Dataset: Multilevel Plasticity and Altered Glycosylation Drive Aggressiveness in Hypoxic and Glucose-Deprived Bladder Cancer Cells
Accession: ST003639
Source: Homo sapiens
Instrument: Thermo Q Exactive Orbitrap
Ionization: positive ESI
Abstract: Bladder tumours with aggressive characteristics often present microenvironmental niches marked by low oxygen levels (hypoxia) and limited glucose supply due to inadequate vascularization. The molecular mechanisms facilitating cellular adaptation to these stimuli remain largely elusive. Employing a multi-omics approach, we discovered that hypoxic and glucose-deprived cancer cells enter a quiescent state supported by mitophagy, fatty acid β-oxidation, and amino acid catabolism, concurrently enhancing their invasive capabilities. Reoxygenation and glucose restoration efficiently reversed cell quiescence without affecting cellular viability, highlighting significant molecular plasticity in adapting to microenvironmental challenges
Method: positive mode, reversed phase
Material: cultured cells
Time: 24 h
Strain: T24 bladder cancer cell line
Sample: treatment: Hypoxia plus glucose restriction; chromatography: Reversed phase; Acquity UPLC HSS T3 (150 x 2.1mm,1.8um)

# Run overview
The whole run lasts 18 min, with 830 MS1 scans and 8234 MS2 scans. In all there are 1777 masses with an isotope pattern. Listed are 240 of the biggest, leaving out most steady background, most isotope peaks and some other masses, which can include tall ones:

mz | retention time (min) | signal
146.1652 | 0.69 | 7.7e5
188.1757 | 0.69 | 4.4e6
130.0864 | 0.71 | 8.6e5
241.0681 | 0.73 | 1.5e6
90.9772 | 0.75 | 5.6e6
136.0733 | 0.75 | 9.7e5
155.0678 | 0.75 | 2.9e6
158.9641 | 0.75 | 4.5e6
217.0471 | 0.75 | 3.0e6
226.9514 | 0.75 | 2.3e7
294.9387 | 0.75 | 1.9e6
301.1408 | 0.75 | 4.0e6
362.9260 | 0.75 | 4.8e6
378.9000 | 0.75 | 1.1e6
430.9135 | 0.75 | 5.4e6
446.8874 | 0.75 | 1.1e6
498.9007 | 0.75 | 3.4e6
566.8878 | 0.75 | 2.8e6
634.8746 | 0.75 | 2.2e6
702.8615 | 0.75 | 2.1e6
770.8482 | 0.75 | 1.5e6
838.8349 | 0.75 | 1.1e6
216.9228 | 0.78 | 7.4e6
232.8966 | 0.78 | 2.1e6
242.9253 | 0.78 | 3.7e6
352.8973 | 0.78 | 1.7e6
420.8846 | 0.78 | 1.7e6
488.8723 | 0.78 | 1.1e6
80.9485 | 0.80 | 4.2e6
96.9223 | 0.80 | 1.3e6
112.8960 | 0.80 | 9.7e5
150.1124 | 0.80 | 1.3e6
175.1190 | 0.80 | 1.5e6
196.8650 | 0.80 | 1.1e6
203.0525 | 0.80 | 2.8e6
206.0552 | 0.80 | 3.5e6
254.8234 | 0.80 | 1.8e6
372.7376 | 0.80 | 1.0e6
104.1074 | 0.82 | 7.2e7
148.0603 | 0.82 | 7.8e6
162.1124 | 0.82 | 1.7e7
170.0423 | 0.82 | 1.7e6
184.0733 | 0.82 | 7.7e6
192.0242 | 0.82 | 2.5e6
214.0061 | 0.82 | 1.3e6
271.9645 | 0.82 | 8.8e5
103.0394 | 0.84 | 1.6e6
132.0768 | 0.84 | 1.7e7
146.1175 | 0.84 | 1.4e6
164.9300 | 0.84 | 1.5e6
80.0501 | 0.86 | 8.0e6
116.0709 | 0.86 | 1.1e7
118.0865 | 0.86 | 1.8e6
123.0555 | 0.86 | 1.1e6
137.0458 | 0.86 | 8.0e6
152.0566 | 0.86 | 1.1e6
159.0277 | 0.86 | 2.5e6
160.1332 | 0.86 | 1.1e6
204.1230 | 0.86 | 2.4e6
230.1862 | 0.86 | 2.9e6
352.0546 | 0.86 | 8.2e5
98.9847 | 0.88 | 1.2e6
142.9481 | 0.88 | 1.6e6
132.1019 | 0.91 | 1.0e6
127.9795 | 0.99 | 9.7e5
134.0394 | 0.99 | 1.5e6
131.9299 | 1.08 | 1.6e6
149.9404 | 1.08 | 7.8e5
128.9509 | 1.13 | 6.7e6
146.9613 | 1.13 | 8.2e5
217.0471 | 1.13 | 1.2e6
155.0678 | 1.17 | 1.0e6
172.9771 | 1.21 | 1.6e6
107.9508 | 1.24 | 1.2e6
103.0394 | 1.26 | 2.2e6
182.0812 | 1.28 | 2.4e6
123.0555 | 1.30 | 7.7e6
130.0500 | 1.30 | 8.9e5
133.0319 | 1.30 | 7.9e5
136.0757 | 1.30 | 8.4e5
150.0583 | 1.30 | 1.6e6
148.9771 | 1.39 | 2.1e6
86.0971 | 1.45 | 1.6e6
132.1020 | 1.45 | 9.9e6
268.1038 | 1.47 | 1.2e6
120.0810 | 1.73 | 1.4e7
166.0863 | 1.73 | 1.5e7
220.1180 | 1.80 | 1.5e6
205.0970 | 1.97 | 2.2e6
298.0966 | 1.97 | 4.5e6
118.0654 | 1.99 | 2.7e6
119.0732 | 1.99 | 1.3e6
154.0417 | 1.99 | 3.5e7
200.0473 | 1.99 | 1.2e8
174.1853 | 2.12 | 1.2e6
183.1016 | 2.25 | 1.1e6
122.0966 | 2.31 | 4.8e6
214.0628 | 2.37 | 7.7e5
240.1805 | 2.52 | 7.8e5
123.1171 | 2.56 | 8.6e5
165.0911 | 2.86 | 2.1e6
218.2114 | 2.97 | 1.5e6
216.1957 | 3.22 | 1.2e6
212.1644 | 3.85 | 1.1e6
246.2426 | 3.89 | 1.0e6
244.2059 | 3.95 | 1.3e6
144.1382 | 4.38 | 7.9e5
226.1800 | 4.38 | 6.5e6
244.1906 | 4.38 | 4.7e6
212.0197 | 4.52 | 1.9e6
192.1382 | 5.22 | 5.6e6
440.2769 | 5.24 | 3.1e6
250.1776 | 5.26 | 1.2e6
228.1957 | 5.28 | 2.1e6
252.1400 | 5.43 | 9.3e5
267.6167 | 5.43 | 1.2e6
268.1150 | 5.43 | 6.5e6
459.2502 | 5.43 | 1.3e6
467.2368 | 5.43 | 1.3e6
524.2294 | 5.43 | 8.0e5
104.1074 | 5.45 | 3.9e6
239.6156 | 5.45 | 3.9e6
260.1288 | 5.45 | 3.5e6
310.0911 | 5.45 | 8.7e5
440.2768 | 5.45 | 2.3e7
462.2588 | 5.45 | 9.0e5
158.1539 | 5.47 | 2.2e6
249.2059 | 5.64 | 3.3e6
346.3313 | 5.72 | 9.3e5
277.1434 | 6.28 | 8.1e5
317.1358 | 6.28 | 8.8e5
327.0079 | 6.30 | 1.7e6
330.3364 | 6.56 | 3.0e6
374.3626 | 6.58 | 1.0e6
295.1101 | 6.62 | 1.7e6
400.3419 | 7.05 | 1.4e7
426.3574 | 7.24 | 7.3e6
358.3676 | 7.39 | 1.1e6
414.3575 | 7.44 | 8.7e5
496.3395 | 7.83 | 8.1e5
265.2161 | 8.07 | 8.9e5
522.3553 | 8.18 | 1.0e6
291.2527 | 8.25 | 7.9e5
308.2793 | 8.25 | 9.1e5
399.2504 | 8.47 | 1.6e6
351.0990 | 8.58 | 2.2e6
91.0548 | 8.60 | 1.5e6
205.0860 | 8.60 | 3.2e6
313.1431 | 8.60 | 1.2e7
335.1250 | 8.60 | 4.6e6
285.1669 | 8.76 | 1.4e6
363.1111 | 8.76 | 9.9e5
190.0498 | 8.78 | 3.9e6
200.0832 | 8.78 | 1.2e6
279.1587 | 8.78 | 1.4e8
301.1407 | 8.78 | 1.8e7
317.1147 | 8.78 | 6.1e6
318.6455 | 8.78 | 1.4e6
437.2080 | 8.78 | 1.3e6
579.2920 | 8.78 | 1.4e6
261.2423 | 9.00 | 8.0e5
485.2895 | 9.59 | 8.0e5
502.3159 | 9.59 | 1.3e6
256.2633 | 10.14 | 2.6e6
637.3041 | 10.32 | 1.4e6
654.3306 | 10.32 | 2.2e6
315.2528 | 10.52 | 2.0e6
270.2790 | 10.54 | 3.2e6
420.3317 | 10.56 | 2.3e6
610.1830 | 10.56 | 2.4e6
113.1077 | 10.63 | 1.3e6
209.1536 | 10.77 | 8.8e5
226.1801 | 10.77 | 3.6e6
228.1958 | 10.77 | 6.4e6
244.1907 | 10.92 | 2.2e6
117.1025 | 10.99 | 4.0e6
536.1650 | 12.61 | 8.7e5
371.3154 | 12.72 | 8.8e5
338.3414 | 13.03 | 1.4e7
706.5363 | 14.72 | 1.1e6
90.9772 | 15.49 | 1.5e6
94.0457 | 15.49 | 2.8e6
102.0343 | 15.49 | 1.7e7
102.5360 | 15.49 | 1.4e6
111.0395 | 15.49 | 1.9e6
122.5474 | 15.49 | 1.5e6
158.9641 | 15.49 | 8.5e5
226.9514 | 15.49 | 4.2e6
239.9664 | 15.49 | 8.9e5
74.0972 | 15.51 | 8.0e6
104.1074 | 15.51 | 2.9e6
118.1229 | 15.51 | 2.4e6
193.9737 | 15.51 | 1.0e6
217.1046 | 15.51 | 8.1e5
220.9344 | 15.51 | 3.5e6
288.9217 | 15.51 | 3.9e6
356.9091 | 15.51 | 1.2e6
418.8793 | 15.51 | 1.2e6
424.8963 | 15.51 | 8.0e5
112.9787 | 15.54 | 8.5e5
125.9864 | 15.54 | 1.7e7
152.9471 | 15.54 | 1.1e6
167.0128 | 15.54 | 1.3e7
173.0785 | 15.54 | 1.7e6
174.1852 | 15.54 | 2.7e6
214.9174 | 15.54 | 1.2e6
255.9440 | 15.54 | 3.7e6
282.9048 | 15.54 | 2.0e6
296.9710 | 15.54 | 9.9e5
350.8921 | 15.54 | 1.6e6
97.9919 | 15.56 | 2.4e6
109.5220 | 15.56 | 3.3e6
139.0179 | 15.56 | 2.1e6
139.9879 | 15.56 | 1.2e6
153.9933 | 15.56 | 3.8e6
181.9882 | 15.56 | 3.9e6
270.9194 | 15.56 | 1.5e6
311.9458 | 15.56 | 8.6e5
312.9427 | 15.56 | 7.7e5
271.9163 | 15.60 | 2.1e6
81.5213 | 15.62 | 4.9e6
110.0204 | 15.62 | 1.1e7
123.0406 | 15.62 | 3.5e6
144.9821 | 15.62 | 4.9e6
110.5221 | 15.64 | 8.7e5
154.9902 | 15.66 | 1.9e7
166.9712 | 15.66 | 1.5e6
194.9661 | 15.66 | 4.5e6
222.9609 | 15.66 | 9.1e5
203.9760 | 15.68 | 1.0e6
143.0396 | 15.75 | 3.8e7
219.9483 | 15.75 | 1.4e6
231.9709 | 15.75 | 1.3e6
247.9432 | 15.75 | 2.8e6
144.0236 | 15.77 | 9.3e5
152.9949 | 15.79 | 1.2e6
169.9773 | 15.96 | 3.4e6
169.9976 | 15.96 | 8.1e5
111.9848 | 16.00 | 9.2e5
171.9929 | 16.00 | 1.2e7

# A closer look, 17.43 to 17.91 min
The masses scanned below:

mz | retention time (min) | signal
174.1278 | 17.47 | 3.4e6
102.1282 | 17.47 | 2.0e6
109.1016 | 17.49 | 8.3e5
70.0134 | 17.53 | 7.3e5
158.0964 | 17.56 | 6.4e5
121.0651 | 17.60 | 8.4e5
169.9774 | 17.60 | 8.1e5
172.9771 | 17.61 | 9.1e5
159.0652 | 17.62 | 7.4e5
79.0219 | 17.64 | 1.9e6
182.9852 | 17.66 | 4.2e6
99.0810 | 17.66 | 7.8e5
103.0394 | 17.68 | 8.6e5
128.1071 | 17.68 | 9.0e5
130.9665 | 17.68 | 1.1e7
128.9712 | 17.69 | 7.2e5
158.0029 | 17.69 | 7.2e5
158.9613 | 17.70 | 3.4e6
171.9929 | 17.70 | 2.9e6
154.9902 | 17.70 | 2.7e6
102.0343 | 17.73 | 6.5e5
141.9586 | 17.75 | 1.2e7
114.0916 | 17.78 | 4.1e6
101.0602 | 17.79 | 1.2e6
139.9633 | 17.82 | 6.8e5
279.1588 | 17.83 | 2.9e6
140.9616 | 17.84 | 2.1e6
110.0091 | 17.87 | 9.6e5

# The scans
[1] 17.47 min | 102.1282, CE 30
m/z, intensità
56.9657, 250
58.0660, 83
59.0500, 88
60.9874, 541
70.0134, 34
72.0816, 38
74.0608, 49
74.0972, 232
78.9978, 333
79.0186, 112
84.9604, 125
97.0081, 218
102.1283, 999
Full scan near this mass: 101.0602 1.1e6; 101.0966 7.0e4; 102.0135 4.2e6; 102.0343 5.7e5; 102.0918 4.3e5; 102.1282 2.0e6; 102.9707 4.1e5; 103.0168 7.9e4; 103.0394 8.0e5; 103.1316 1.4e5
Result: Precursor loses C2H4 to 74.0972. Low-mass fragments fit 74.0972 C4H12N+, 72.0816 C4H10N+, 58.0660 C3H8N+. The spectrum may be mixed.

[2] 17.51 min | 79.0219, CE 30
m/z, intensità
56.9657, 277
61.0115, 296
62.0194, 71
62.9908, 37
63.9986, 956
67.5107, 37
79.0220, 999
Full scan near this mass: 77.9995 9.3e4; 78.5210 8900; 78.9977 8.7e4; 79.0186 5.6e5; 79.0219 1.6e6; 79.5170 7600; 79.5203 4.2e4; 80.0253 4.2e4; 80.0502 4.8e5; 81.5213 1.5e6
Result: Tentative composition C2H7OS+. Estimated probability 0.90.
Chance of each structure for C2H6OS [M+H]+:
  Dimethyl sulfoxide, C[S+](C)[O-]: 0.40
  2-Mercaptoethanol, OCCS: 0.04
  other: 0.56
Peaks:
  m/z 61.0115 C2H5S+
  m/z 79.0220 C2H7OS+ (precursor)

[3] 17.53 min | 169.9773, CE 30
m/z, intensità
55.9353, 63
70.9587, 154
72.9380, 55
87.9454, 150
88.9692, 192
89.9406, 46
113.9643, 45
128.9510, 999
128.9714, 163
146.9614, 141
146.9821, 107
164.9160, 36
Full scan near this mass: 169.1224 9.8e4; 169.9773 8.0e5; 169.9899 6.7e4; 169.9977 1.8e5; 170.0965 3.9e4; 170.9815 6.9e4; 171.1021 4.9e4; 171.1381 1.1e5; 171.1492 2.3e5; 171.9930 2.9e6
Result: Reads as inorganic or metal-containing ion. Estimated probability 0.80.

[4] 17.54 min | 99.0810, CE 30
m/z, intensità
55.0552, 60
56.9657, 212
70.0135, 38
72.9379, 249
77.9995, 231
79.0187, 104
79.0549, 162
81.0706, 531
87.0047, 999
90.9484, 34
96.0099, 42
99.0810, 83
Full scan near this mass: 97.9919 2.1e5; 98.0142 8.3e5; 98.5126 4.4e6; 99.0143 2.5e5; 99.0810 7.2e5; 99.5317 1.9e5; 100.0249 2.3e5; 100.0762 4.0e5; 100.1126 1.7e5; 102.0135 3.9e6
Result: The ion is C6H11O+. Some main peaks are unassigned, so the spectrum may be mixed. The spectrum may be mixed.

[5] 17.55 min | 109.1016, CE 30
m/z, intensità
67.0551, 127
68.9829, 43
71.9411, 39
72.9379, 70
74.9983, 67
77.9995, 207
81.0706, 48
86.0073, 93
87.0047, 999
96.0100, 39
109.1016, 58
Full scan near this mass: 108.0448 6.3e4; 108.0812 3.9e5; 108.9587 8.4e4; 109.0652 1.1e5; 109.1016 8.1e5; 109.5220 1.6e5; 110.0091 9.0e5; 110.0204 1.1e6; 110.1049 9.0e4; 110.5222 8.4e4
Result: Tentative composition C8H13+. The call may need more than this one scan. Some main peaks are unassigned, so the spectrum may be mixed.

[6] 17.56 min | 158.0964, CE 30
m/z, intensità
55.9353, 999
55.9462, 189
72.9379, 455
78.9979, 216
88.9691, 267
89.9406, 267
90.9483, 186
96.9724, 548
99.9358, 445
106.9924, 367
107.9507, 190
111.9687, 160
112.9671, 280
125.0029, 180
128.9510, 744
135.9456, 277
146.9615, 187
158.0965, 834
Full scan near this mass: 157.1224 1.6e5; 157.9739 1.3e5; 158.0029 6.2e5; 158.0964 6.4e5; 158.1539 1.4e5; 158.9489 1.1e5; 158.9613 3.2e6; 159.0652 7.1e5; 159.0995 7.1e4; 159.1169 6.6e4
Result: Tentative composition C11H12N+. May be an in-source fragment. Some main peaks are unassigned, so the spectrum may be mixed. The spectrum may be mixed.

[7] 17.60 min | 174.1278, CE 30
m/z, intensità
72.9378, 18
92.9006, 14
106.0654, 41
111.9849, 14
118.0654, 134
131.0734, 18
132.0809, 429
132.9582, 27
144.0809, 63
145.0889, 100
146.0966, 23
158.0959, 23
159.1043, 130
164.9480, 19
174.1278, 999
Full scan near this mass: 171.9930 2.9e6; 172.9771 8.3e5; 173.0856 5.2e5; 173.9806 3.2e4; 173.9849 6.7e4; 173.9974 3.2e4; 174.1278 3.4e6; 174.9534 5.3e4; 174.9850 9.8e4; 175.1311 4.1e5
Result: [M+H]+ of C12H15N, probably 2,2,4-Trimethyl-1,2-dihydroquinoline, CC1=CC(C)(C)Nc2ccccc21. Estimated probability 0.86. Class: Quinolines and derivatives.
Chance of each structure for C12H15N [M+H]+:
  2,2,4-Trimethyl-1,2-dihydroquinoline, CC1=CC(C)(C)Nc2ccccc21: 0.86
  other: 0.14
Peaks:
  m/z 106.0654 C7H8N+
  m/z 118.0654 C8H8N+
  m/z 132.0809 C9H10N+
  m/z 144.0809 C10H10N+
  m/z 145.0889 C10H11N+•
  m/z 146.0966 C10H12N+
  m/z 159.1043 C11H13N+•
  m/z 174.1278 C12H16N+ (precursor)

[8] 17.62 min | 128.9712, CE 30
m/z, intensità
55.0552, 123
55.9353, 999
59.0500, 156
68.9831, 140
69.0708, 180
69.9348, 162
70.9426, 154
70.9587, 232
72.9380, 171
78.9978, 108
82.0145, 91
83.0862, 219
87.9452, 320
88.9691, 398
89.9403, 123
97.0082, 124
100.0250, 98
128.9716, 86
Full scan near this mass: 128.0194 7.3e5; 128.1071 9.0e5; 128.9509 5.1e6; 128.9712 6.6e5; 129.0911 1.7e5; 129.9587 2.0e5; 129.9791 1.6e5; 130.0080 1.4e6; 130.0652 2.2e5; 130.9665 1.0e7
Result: Not annotated. The spectrum may be mixed.

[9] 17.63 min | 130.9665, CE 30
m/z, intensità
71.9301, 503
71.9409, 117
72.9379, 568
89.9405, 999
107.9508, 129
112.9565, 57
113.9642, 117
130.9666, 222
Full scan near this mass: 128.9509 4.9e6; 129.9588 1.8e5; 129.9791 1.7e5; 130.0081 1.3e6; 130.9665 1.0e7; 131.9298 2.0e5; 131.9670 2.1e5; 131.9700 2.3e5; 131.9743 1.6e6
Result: Reads as inorganic or metal-containing ion. Estimated probability 0.80.

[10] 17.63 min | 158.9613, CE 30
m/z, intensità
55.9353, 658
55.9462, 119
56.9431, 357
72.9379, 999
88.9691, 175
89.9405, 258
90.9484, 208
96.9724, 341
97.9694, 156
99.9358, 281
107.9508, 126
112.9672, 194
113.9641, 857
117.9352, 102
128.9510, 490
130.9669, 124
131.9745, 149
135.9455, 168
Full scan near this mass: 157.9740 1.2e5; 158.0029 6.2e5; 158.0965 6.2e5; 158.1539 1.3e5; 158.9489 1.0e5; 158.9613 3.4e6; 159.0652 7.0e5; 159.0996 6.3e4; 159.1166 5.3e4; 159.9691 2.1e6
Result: Reads as salt cluster ion. Estimated probability 0.80.

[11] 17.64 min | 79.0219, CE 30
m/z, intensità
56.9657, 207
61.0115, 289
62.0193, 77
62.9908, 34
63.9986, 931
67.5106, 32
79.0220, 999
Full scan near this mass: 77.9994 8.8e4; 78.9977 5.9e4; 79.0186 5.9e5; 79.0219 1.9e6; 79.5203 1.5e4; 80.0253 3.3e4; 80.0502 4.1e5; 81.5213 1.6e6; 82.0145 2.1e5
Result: Tentative composition C2H7OS+. Estimated probability 0.90.
Chance of each structure for C2H6OS [M+H]+:
  Dimethyl sulfoxide, C[S+](C)[O-]: 0.40
  2-Mercaptoethanol, OCCS: 0.04
  other: 0.56
Peaks:
  m/z 61.0115 C2H5S+
  m/z 79.0220 C2H7OS+ (precursor)

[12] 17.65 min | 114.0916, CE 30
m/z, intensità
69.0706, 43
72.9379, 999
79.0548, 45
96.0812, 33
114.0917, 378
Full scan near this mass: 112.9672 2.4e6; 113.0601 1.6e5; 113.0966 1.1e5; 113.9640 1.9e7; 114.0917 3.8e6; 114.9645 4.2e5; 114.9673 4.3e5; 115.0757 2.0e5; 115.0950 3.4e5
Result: Tentative composition C6H12NO+. Some main peaks are unassigned, so the spectrum may be mixed. The spectrum may be mixed.

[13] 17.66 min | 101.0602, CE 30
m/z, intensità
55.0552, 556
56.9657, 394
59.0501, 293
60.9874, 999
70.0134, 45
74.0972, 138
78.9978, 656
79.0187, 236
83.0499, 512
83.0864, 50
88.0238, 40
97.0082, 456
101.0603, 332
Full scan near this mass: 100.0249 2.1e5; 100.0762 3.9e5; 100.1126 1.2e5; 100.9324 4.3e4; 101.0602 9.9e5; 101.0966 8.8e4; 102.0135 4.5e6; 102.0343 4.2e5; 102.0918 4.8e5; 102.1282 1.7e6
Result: C5H9O2+; most likely C5H8O2 as [M+H]+. No structure assigned. Some main peaks are unassigned, so the spectrum may be mixed.

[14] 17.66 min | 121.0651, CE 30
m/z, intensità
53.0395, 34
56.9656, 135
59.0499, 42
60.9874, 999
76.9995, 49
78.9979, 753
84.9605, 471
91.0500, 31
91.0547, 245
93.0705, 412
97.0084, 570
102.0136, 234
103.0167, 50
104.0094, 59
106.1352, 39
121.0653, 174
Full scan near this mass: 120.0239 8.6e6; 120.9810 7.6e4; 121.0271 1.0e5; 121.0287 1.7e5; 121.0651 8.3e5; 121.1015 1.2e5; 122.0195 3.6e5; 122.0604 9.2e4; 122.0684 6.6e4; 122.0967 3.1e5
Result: Tentative composition C8H9O+. The call may need more than this one scan. Some main peaks are unassigned, so the spectrum may be mixed.

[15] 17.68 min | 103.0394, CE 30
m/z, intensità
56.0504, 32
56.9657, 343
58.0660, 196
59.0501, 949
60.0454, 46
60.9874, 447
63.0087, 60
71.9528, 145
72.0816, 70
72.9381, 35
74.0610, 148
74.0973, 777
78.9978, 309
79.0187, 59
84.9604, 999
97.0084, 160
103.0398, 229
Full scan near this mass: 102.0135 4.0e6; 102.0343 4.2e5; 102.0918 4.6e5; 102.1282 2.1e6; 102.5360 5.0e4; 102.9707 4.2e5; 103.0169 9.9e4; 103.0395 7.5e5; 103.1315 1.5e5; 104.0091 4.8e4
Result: Tentative composition C4H7O3+. The call may need more than this one scan. The spectrum may be mixed.

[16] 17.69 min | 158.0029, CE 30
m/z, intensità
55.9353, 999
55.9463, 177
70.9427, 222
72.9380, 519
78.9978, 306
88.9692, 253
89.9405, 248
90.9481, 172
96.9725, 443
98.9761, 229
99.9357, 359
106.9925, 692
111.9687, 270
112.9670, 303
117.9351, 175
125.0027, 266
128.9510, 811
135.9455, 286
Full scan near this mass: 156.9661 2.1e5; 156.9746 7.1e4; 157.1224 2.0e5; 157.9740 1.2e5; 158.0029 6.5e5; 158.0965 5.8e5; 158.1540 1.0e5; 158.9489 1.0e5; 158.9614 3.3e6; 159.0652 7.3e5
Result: Reads as inorganic or metal-containing ion. Estimated probability 0.80. The spectrum may be mixed.

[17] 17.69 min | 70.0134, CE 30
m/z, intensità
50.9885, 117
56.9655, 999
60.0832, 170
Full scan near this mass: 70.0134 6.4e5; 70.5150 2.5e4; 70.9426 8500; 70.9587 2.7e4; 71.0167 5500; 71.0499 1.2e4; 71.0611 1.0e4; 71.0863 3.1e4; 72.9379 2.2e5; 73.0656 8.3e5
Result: Reads as inorganic or metal-containing ion. This scan alone may not settle the call. Estimated probability 0.78.

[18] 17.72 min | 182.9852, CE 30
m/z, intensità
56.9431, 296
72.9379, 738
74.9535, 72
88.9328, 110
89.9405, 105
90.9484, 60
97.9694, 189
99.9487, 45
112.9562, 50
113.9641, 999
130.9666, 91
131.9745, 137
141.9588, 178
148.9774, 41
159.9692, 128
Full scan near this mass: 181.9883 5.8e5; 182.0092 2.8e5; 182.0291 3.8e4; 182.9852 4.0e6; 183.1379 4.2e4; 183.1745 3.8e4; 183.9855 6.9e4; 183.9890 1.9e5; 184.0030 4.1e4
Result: Reads as inorganic or metal-containing ion. Estimated probability 0.80.

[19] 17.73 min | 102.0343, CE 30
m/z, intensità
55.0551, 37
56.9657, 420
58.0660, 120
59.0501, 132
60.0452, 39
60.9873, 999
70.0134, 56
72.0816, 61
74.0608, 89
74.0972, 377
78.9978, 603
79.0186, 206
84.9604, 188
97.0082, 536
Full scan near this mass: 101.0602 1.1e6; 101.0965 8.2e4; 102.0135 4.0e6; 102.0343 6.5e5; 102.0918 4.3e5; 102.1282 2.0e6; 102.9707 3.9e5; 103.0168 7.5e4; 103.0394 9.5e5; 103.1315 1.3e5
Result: Unassigned. The spectrum may be mixed.

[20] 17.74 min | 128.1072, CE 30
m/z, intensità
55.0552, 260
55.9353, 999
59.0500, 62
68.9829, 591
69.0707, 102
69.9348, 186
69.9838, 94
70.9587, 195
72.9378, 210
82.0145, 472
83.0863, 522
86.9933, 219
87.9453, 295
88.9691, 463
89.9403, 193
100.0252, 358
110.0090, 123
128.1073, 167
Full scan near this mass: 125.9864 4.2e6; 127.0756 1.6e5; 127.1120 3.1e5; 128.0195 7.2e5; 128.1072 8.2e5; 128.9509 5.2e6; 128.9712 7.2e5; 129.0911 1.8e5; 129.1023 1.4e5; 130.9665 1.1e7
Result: Tentative composition C7H14NO+. The call may need more than this one scan. Some main peaks are unassigned, so the spectrum may be mixed. The spectrum may be mixed.

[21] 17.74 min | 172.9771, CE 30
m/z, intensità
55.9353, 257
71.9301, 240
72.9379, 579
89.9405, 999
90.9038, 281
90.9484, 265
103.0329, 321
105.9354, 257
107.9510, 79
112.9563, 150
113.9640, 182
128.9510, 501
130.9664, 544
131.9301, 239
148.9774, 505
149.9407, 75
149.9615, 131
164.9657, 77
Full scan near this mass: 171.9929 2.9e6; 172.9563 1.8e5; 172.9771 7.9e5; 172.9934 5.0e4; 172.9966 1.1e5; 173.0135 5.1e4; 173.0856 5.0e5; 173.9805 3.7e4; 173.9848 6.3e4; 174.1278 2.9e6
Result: Reads as inorganic or metal-containing ion. Estimated probability 0.80. The spectrum may be mixed.

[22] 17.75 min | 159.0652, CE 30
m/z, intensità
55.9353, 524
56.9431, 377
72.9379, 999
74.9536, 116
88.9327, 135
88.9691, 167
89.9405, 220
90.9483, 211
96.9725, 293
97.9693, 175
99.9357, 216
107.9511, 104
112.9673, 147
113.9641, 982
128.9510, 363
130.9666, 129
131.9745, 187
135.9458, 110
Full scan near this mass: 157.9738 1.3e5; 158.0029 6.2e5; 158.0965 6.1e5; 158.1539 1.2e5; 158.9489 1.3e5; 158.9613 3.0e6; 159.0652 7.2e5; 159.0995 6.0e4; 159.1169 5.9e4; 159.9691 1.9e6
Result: C7H11O4+; most likely C7H10O4 as [M+H]+. No structure assigned. Some main peaks are unassigned, so the spectrum may be mixed. The spectrum may be mixed.

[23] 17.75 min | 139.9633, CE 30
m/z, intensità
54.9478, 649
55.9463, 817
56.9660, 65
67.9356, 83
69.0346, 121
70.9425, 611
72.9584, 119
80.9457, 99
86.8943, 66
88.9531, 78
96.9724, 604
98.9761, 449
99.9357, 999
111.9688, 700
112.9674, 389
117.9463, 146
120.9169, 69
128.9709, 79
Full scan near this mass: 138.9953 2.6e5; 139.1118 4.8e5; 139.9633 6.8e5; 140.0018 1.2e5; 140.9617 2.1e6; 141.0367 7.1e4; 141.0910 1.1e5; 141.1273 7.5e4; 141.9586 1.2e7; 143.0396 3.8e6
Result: Reads as inorganic or metal-containing ion. Estimated probability 0.80.

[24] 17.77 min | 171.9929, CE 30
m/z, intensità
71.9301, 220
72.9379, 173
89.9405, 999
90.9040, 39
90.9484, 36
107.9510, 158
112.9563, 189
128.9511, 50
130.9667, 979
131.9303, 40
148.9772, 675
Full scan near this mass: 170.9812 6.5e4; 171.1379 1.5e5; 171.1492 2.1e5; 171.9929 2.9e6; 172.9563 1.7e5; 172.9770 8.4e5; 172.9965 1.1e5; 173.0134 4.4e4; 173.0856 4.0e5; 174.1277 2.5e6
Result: Reads as inorganic or metal-containing ion. Estimated probability 0.80.

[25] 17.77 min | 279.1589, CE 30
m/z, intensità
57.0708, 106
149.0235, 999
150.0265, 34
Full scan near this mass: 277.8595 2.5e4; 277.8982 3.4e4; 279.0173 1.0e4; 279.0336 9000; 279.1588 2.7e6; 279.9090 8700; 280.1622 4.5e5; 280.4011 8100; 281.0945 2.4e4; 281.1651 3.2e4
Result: Tentatively Dibutyl phthalate, CCCCOC(=O)c1ccccc1C(=O)OCCCC or a related isomer (C16H22O4, [M+H]+). Estimated probability 0.68. Class: Benzene and substituted derivatives.
Peaks:
  m/z 57.0708 C4H9+
  m/z 149.0235 C8H5O3+

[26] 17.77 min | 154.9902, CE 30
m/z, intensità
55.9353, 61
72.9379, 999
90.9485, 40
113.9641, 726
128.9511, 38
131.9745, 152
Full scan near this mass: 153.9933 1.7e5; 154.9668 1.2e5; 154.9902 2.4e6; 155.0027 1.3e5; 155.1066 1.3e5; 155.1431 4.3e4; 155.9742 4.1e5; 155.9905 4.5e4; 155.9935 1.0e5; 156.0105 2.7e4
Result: Reads as inorganic or metal-containing ion. Estimated probability 0.80.

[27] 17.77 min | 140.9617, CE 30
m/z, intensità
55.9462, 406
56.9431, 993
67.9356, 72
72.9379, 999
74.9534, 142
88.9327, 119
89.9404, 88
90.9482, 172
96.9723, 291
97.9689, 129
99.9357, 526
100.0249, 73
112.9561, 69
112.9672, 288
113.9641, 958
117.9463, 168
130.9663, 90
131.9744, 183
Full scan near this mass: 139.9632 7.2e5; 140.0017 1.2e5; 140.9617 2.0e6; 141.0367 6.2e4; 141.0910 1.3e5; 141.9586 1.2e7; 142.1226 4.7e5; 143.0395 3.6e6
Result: Reads as inorganic or metal-containing ion. Estimated probability 0.80.

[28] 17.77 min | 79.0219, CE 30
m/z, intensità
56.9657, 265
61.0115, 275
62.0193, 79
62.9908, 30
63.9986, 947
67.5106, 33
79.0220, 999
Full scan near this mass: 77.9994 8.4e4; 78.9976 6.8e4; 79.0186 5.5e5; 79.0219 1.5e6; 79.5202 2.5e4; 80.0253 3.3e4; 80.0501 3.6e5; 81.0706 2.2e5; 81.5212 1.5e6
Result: Tentative composition C2H7OS+. Estimated probability 0.90.
Chance of each structure for C2H6OS [M+H]+:
  Dimethyl sulfoxide, C[S+](C)[O-]: 0.40
  2-Mercaptoethanol, OCCS: 0.04
  other: 0.56
Peaks:
  m/z 61.0115 C2H5S+
  m/z 79.0220 C2H7OS+ (precursor)

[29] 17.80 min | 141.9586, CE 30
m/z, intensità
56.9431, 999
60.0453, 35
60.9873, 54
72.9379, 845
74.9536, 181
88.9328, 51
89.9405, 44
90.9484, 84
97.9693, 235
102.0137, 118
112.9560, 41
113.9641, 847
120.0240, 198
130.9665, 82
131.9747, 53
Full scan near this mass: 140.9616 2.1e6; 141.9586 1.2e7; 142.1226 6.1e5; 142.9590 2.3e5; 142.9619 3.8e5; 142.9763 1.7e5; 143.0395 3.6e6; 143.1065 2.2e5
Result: Reads as inorganic or metal-containing ion. Estimated probability 0.80.

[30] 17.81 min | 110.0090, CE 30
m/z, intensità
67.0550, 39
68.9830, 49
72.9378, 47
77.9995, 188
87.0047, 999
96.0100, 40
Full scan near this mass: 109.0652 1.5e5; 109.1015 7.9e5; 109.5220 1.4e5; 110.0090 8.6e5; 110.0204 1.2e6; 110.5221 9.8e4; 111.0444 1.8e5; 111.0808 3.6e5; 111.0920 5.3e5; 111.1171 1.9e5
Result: Likely magnesium adduct ion: MgC3H4NO2+. Estimated probability 0.76. The spectrum may be mixed.

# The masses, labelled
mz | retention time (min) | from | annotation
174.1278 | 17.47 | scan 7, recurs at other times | likely 2,2,4-Trimethyl-1,2-dihydroquinoline, C12H15N [M+H]+, usually a lab contaminant (perhaps background, or a peak's tail)
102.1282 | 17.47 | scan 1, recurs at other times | not assigned (perhaps background, or a peak's tail)
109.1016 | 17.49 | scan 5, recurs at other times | tentatively C8H13+ (the spectrum may be mixed) (perhaps background, or a peak's tail)
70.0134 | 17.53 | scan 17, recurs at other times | probably an inorganic or metal-containing ion (perhaps background, or a peak's tail)
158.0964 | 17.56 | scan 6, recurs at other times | tentatively C11H12N+ (the spectrum may be mixed) (perhaps background, or a peak's tail)
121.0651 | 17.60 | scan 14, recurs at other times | tentatively C8H9O+ (the spectrum may be mixed) (perhaps background, or a peak's tail)
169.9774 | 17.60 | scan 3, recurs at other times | probably an inorganic or metal-containing ion (perhaps background, or a peak's tail)
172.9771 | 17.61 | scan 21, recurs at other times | probably an inorganic or metal-containing ion (perhaps background, or a peak's tail)
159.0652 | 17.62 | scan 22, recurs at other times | probably C7H10O4 [M+H]+ (the spectrum may be mixed) (perhaps background, or a peak's tail)
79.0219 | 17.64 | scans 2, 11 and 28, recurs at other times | tentatively C2H7OS+ (perhaps background, or a peak's tail)
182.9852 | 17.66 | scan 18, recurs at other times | probably an inorganic or metal-containing ion (perhaps background, or a peak's tail)
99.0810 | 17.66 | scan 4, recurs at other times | probably C6H11O+ (the spectrum may be mixed) (perhaps background, or a peak's tail)
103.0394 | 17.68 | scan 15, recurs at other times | tentatively C4H7O3+ (the spectrum may be mixed) (perhaps background, or a peak's tail)
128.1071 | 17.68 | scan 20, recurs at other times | tentatively C7H14NO+ (the spectrum may be mixed) (perhaps background, or a peak's tail)
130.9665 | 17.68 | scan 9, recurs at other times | probably an inorganic or metal-containing ion (perhaps background, or a peak's tail)
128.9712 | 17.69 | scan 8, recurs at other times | not assigned (perhaps background, or a peak's tail)
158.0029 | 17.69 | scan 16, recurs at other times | probably an inorganic or metal-containing ion (perhaps background, or a peak's tail)
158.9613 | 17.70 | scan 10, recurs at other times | probably a salt cluster ion (perhaps background, or a peak's tail)
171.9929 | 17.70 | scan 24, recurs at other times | probably an inorganic or metal-containing ion (perhaps background, or a peak's tail)
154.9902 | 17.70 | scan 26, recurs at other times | probably an inorganic or metal-containing ion (perhaps background, or a peak's tail)
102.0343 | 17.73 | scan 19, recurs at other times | not assigned (perhaps background, or a peak's tail)
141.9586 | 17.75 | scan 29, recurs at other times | probably an inorganic or metal-containing ion (perhaps background, or a peak's tail)
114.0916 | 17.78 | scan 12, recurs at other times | tentatively C6H12NO+ (the spectrum may be mixed) (perhaps background, or a peak's tail)
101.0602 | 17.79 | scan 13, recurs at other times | probably C5H8O2 [M+H]+ (the spectrum may be mixed) (perhaps background, or a peak's tail)
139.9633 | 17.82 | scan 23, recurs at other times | probably an inorganic or metal-containing ion (perhaps background, or a peak's tail)
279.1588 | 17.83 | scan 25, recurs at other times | tentatively Dibutyl phthalate or an isomer, C16H22O4 [M+H]+, usually a lab contaminant (perhaps background, or a peak's tail)
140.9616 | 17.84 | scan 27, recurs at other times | probably an inorganic or metal-containing ion (perhaps background, or a peak's tail)
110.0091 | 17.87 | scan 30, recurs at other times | probably a magnesium adduct ion (perhaps background, or a peak's tail)